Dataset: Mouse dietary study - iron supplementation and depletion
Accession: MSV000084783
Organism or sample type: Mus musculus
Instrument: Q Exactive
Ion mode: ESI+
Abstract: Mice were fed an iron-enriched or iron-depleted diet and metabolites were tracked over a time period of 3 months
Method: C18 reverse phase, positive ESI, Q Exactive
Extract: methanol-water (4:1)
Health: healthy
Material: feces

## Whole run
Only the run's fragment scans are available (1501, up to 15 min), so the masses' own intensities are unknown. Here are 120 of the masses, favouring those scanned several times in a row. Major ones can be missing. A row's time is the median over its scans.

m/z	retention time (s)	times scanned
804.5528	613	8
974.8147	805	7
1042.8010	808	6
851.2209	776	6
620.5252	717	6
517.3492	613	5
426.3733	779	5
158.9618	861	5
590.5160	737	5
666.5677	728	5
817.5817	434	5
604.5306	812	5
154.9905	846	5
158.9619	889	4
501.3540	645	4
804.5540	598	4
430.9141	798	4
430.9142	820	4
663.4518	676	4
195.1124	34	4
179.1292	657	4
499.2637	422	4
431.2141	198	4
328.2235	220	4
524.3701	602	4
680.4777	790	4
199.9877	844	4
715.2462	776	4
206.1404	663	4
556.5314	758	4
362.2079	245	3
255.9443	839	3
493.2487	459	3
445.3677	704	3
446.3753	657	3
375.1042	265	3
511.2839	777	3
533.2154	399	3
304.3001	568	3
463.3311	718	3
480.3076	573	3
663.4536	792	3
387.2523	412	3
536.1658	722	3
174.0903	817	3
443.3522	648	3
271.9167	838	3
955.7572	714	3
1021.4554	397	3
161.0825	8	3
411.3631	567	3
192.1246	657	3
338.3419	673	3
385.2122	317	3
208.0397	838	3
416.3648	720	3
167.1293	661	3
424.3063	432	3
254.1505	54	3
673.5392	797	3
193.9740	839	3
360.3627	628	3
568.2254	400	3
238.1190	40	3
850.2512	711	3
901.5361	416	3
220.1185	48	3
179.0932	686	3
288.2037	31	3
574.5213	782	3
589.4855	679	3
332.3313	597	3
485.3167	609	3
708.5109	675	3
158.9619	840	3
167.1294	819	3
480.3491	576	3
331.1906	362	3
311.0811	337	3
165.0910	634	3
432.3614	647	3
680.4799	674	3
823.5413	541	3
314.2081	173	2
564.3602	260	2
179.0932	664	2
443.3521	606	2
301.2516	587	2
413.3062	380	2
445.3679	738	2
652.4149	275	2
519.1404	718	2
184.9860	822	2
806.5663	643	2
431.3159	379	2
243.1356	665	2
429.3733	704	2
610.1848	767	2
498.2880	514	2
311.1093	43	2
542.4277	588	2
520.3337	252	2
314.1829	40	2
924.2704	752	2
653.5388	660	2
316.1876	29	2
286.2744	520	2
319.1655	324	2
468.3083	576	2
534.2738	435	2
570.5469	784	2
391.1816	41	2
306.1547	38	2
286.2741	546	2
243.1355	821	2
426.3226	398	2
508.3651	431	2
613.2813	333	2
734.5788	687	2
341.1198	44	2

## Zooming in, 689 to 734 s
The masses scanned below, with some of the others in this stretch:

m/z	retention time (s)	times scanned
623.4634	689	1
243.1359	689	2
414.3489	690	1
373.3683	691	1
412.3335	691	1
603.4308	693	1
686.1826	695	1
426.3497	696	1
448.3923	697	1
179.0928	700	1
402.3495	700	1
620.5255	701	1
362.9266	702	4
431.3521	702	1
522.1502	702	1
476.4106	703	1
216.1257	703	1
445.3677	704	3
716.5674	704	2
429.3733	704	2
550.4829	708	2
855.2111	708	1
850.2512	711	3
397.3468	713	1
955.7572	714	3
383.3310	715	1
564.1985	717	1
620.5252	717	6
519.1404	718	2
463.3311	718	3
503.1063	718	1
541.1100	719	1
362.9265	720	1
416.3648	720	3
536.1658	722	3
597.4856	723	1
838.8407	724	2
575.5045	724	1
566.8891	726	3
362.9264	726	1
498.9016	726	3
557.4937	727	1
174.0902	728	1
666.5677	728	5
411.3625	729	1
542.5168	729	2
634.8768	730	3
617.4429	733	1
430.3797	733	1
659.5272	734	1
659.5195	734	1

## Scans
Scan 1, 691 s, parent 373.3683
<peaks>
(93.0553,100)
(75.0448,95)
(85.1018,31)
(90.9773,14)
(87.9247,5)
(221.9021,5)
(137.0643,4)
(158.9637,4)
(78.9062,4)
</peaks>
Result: C23H49O3+; most likely C23H48O3 as [M+H]+. No structure assigned. Estimated probability 0.97. Likely class: Glycerolipids.

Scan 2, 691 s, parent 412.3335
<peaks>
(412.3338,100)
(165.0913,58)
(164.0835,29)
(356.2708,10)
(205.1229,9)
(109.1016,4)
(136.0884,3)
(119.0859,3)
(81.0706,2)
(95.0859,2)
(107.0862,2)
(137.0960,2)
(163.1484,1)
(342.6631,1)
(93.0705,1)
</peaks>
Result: Mass differences fit C4H8 to 356.2708. By mass alone: 109.1016 C8H13+. Ranked ion formulas (unconfirmed): C24H47NO2P+ 0.09. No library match.

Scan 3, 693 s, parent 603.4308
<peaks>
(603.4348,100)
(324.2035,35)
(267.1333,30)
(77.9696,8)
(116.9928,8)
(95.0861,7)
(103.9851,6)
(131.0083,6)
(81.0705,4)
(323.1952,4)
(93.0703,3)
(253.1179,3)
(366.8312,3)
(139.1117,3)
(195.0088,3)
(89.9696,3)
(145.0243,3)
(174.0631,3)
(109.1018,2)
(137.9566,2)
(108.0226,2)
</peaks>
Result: By mass alone: 109.1018 C8H13+, 95.0861 C7H11+, 93.0703 C7H9+, 81.0705 C6H9+. No confident formula. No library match.

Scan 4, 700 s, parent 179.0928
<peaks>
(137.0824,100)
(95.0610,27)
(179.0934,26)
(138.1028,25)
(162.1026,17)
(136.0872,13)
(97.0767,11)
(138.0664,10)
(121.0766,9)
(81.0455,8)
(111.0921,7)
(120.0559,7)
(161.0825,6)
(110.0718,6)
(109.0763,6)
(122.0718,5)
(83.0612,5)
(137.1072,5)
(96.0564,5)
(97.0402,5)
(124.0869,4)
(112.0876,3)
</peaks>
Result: Mass differences fit C2H2O to 137.0824, HNCO to 136.0872. C8H11N4O+; most likely C8H10N4O as [M+H]+. No structure assigned. Estimated probability 0.81.

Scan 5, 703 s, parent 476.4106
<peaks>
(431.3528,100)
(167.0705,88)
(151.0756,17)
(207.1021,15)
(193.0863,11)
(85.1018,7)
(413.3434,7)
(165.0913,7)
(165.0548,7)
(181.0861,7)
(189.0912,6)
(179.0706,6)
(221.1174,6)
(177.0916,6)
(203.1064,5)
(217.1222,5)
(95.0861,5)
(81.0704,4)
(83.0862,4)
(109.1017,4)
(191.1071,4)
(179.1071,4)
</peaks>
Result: Mass differences fit C2H7N to 431.3528. Tentative composition C30H54NO3+. The call may need more than this one scan. Estimated probability 0.60.

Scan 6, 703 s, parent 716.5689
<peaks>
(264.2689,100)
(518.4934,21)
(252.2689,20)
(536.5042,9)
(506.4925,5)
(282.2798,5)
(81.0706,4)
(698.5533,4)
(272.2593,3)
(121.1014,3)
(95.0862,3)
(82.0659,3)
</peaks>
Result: Fragments: 518.4934 C34H64NO2+, 264.2689 C18H34N+. Probably HexCer 34:1;O3, C40H77NO9, as [M+H]+. Estimated probability 0.71.

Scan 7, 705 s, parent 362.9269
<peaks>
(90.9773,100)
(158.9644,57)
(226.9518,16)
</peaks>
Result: Reads as salt cluster ion. Estimated probability 0.94.

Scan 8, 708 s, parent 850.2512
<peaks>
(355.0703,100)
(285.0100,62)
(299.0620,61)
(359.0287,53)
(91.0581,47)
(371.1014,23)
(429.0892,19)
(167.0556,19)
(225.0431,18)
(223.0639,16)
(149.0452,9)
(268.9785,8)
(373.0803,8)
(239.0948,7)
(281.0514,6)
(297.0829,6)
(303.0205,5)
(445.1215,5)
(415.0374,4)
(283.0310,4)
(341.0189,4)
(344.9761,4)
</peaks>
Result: Reads as siloxane background ion. Estimated probability 0.95.

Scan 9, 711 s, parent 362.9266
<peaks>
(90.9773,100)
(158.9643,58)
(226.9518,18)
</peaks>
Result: Reads as salt cluster ion. Estimated probability 0.94.

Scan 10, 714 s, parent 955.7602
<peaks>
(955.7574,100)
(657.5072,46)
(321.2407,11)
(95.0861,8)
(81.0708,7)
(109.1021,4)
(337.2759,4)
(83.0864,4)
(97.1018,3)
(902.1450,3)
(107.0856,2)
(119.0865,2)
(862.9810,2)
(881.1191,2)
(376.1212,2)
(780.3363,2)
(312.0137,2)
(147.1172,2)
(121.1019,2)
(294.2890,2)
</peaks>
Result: Tentative composition C57H104NaO9+.

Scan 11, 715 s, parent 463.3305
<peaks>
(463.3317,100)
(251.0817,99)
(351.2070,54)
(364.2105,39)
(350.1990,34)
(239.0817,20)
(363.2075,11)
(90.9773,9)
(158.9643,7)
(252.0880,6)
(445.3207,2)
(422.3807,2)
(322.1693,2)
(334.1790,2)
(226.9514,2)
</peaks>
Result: Tentatively 1,4-bis(octylamino)anthracene-9,10-dione, CCCCCCCCNc1ccc(NCCCCCCCC)c2c1C(=O)c1ccccc1C2=O or a related isomer (C30H42N2O2, [M+H]+). Estimated probability 0.53.
Candidates for C30H42N2O2 [M+H]+, with the chance of each:
- 1,4-bis(octylamino)anthracene-9,10-dione, CCCCCCCCNc1ccc(NCCCCCCCC)c2c1C(=O)c1ccccc1C2=O, p=26%
- 1,4-bis(2-ethylhexylamino)anthracene-9,10-dione, CCCCC(CC)CNc1ccc(NCC(CC)CCCC)c2c1C(=O)c1ccccc1C2=O, p=26%
- not listed, p=48%

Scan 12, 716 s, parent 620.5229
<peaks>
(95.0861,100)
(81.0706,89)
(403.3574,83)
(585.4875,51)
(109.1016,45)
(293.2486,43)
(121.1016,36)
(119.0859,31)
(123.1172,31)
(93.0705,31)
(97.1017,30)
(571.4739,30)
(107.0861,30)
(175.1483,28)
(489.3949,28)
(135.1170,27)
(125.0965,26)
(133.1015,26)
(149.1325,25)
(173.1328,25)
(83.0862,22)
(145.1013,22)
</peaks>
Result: Mass differences fit H2O + NH3 to 585.4875. Tentative composition C38H70NO5+.

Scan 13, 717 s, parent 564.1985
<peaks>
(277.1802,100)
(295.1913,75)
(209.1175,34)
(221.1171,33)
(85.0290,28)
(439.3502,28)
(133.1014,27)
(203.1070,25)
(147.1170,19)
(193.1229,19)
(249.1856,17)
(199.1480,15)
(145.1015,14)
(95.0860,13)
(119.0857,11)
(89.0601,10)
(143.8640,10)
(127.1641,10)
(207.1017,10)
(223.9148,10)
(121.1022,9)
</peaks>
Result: By mass alone: 147.1170 C11H15+, 145.1015 C11H13+, 133.1014 C10H13+, 95.0860 C7H11+, 85.0290 C4H5O2+. Ranked ion formulas (unconfirmed): C29H30N3O9+ 0.12. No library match.

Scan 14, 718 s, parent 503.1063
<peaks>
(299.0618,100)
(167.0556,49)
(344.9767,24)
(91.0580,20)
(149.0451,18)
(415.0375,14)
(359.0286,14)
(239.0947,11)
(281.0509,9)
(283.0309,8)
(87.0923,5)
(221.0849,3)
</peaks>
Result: Reads as siloxane background ion. Estimated probability 0.95.

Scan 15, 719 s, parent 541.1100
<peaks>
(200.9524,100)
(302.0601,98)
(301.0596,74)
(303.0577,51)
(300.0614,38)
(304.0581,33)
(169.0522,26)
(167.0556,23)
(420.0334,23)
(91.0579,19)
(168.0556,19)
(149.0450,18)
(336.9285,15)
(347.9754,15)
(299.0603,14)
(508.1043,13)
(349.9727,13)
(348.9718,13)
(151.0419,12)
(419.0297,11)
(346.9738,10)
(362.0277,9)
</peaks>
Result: By mass alone: 168.0556 C10H6N3+, 149.0450 C5H9O5+. No confident formula. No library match.

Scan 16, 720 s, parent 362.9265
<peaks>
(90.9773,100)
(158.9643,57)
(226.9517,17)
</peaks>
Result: Reads as salt cluster ion. Estimated probability 0.94.

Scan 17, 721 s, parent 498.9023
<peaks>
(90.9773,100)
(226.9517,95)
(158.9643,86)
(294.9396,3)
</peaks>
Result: Reads as salt cluster ion. Estimated probability 0.96.

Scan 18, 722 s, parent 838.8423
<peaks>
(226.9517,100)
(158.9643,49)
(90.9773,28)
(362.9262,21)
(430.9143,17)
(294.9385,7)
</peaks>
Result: Reads as salt cluster ion. A better scan would help confirm this. Estimated probability 0.81.

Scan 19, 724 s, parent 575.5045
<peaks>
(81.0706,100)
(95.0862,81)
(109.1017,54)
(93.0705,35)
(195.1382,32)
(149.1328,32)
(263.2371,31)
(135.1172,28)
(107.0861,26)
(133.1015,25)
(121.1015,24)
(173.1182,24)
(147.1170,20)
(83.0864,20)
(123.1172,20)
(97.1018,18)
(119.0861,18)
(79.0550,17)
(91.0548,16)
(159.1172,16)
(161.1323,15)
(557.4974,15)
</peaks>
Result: Assigned product ions: 95.0862 C7H11+, 81.0706 C6H9+. C37H67O4+; most likely C37H68O5 as [M+H-H2O]+. No structure assigned. Estimated probability 0.88. Likely class: Glycerolipids.

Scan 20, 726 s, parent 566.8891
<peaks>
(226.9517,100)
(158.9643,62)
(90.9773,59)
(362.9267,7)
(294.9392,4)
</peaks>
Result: Reads as salt cluster ion. Estimated probability 0.80.

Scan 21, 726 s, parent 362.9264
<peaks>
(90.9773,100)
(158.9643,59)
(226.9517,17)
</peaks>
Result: Reads as salt cluster ion. Estimated probability 0.94.

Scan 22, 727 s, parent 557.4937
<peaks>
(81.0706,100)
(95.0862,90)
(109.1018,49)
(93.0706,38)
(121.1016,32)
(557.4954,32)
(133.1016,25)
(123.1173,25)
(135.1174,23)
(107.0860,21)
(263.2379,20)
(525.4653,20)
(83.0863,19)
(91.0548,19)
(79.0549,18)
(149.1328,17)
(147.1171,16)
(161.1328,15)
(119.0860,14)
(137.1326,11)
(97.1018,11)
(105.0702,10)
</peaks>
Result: Appears at about the same time as scan 19, and together they fit one molecule, C37H68O5, as [M+H-H2O]+ there and [M+H-2H2O]+ here. That would make the ion C37H65O3+.

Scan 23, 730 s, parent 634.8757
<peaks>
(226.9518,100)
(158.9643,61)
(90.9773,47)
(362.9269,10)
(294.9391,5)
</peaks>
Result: Reads as salt cluster ion. Estimated probability 0.80.

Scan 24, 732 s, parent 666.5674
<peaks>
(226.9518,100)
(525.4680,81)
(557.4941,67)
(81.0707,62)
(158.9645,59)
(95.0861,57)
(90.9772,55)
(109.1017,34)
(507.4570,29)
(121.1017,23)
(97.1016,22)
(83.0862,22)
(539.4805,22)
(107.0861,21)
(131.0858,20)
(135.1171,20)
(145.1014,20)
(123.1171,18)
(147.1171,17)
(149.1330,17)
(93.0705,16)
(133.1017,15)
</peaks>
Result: Tentative composition C40H76NO6+. Estimated probability 0.69.

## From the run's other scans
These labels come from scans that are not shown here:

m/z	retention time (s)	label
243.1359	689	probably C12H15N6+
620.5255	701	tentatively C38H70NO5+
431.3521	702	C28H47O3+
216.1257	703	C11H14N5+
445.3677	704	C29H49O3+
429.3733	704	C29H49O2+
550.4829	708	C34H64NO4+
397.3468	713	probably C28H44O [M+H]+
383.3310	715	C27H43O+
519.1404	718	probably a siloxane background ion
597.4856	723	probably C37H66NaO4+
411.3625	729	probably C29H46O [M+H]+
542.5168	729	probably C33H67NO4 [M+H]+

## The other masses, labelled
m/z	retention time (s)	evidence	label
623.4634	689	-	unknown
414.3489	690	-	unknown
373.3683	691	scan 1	probably C23H48O3 [M+H]+
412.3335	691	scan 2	unknown
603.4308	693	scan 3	unknown
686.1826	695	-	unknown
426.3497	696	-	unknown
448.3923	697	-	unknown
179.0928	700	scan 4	probably C8H10N4O [M+H]+
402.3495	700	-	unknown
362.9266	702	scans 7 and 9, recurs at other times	probably a salt cluster ion (perhaps background, or a peak's tail)
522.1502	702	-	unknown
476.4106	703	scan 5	tentatively C30H54NO3+
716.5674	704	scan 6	likely HexCer 34:1;O3, C40H77NO9 [M+H]+
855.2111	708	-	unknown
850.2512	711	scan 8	probably a siloxane background ion
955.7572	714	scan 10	tentatively C57H104NaO9+
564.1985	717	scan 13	unknown
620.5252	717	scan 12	tentatively C38H70NO5+
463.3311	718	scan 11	tentatively 1,4-bis(octylamino)anthracene-9,10-dione or an isomer, C30H42N2O2 [M+H]+, usually a lab contaminant
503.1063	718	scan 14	probably a siloxane background ion
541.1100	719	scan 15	unknown
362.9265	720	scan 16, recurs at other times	probably a salt cluster ion (perhaps background, or a peak's tail)
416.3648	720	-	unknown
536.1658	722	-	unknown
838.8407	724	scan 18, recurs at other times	probably a salt cluster ion (perhaps background, or a peak's tail)
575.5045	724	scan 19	probably C37H68O5 [M+H-H2O]+
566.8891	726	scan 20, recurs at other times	probably a salt cluster ion (perhaps background, or a peak's tail)
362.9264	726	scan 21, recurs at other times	probably a salt cluster ion (perhaps background, or a peak's tail)
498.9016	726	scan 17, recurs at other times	probably a salt cluster ion (perhaps background, or a peak's tail)
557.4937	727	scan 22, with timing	probably [M+H-2H2O]+ of the molecule that gives 575.5045 (C37H68O5)
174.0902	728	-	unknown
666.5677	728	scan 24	tentatively C40H76NO6+
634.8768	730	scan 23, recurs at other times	probably a salt cluster ion (perhaps background, or a peak's tail)
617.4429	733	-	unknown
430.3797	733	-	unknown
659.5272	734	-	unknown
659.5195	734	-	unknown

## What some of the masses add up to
- At 724 s, 2 masses probably come from one molecule, C37H68O5: 575.5045 [M+H-H2O]+ and 557.4937 [M+H-2H2O]+.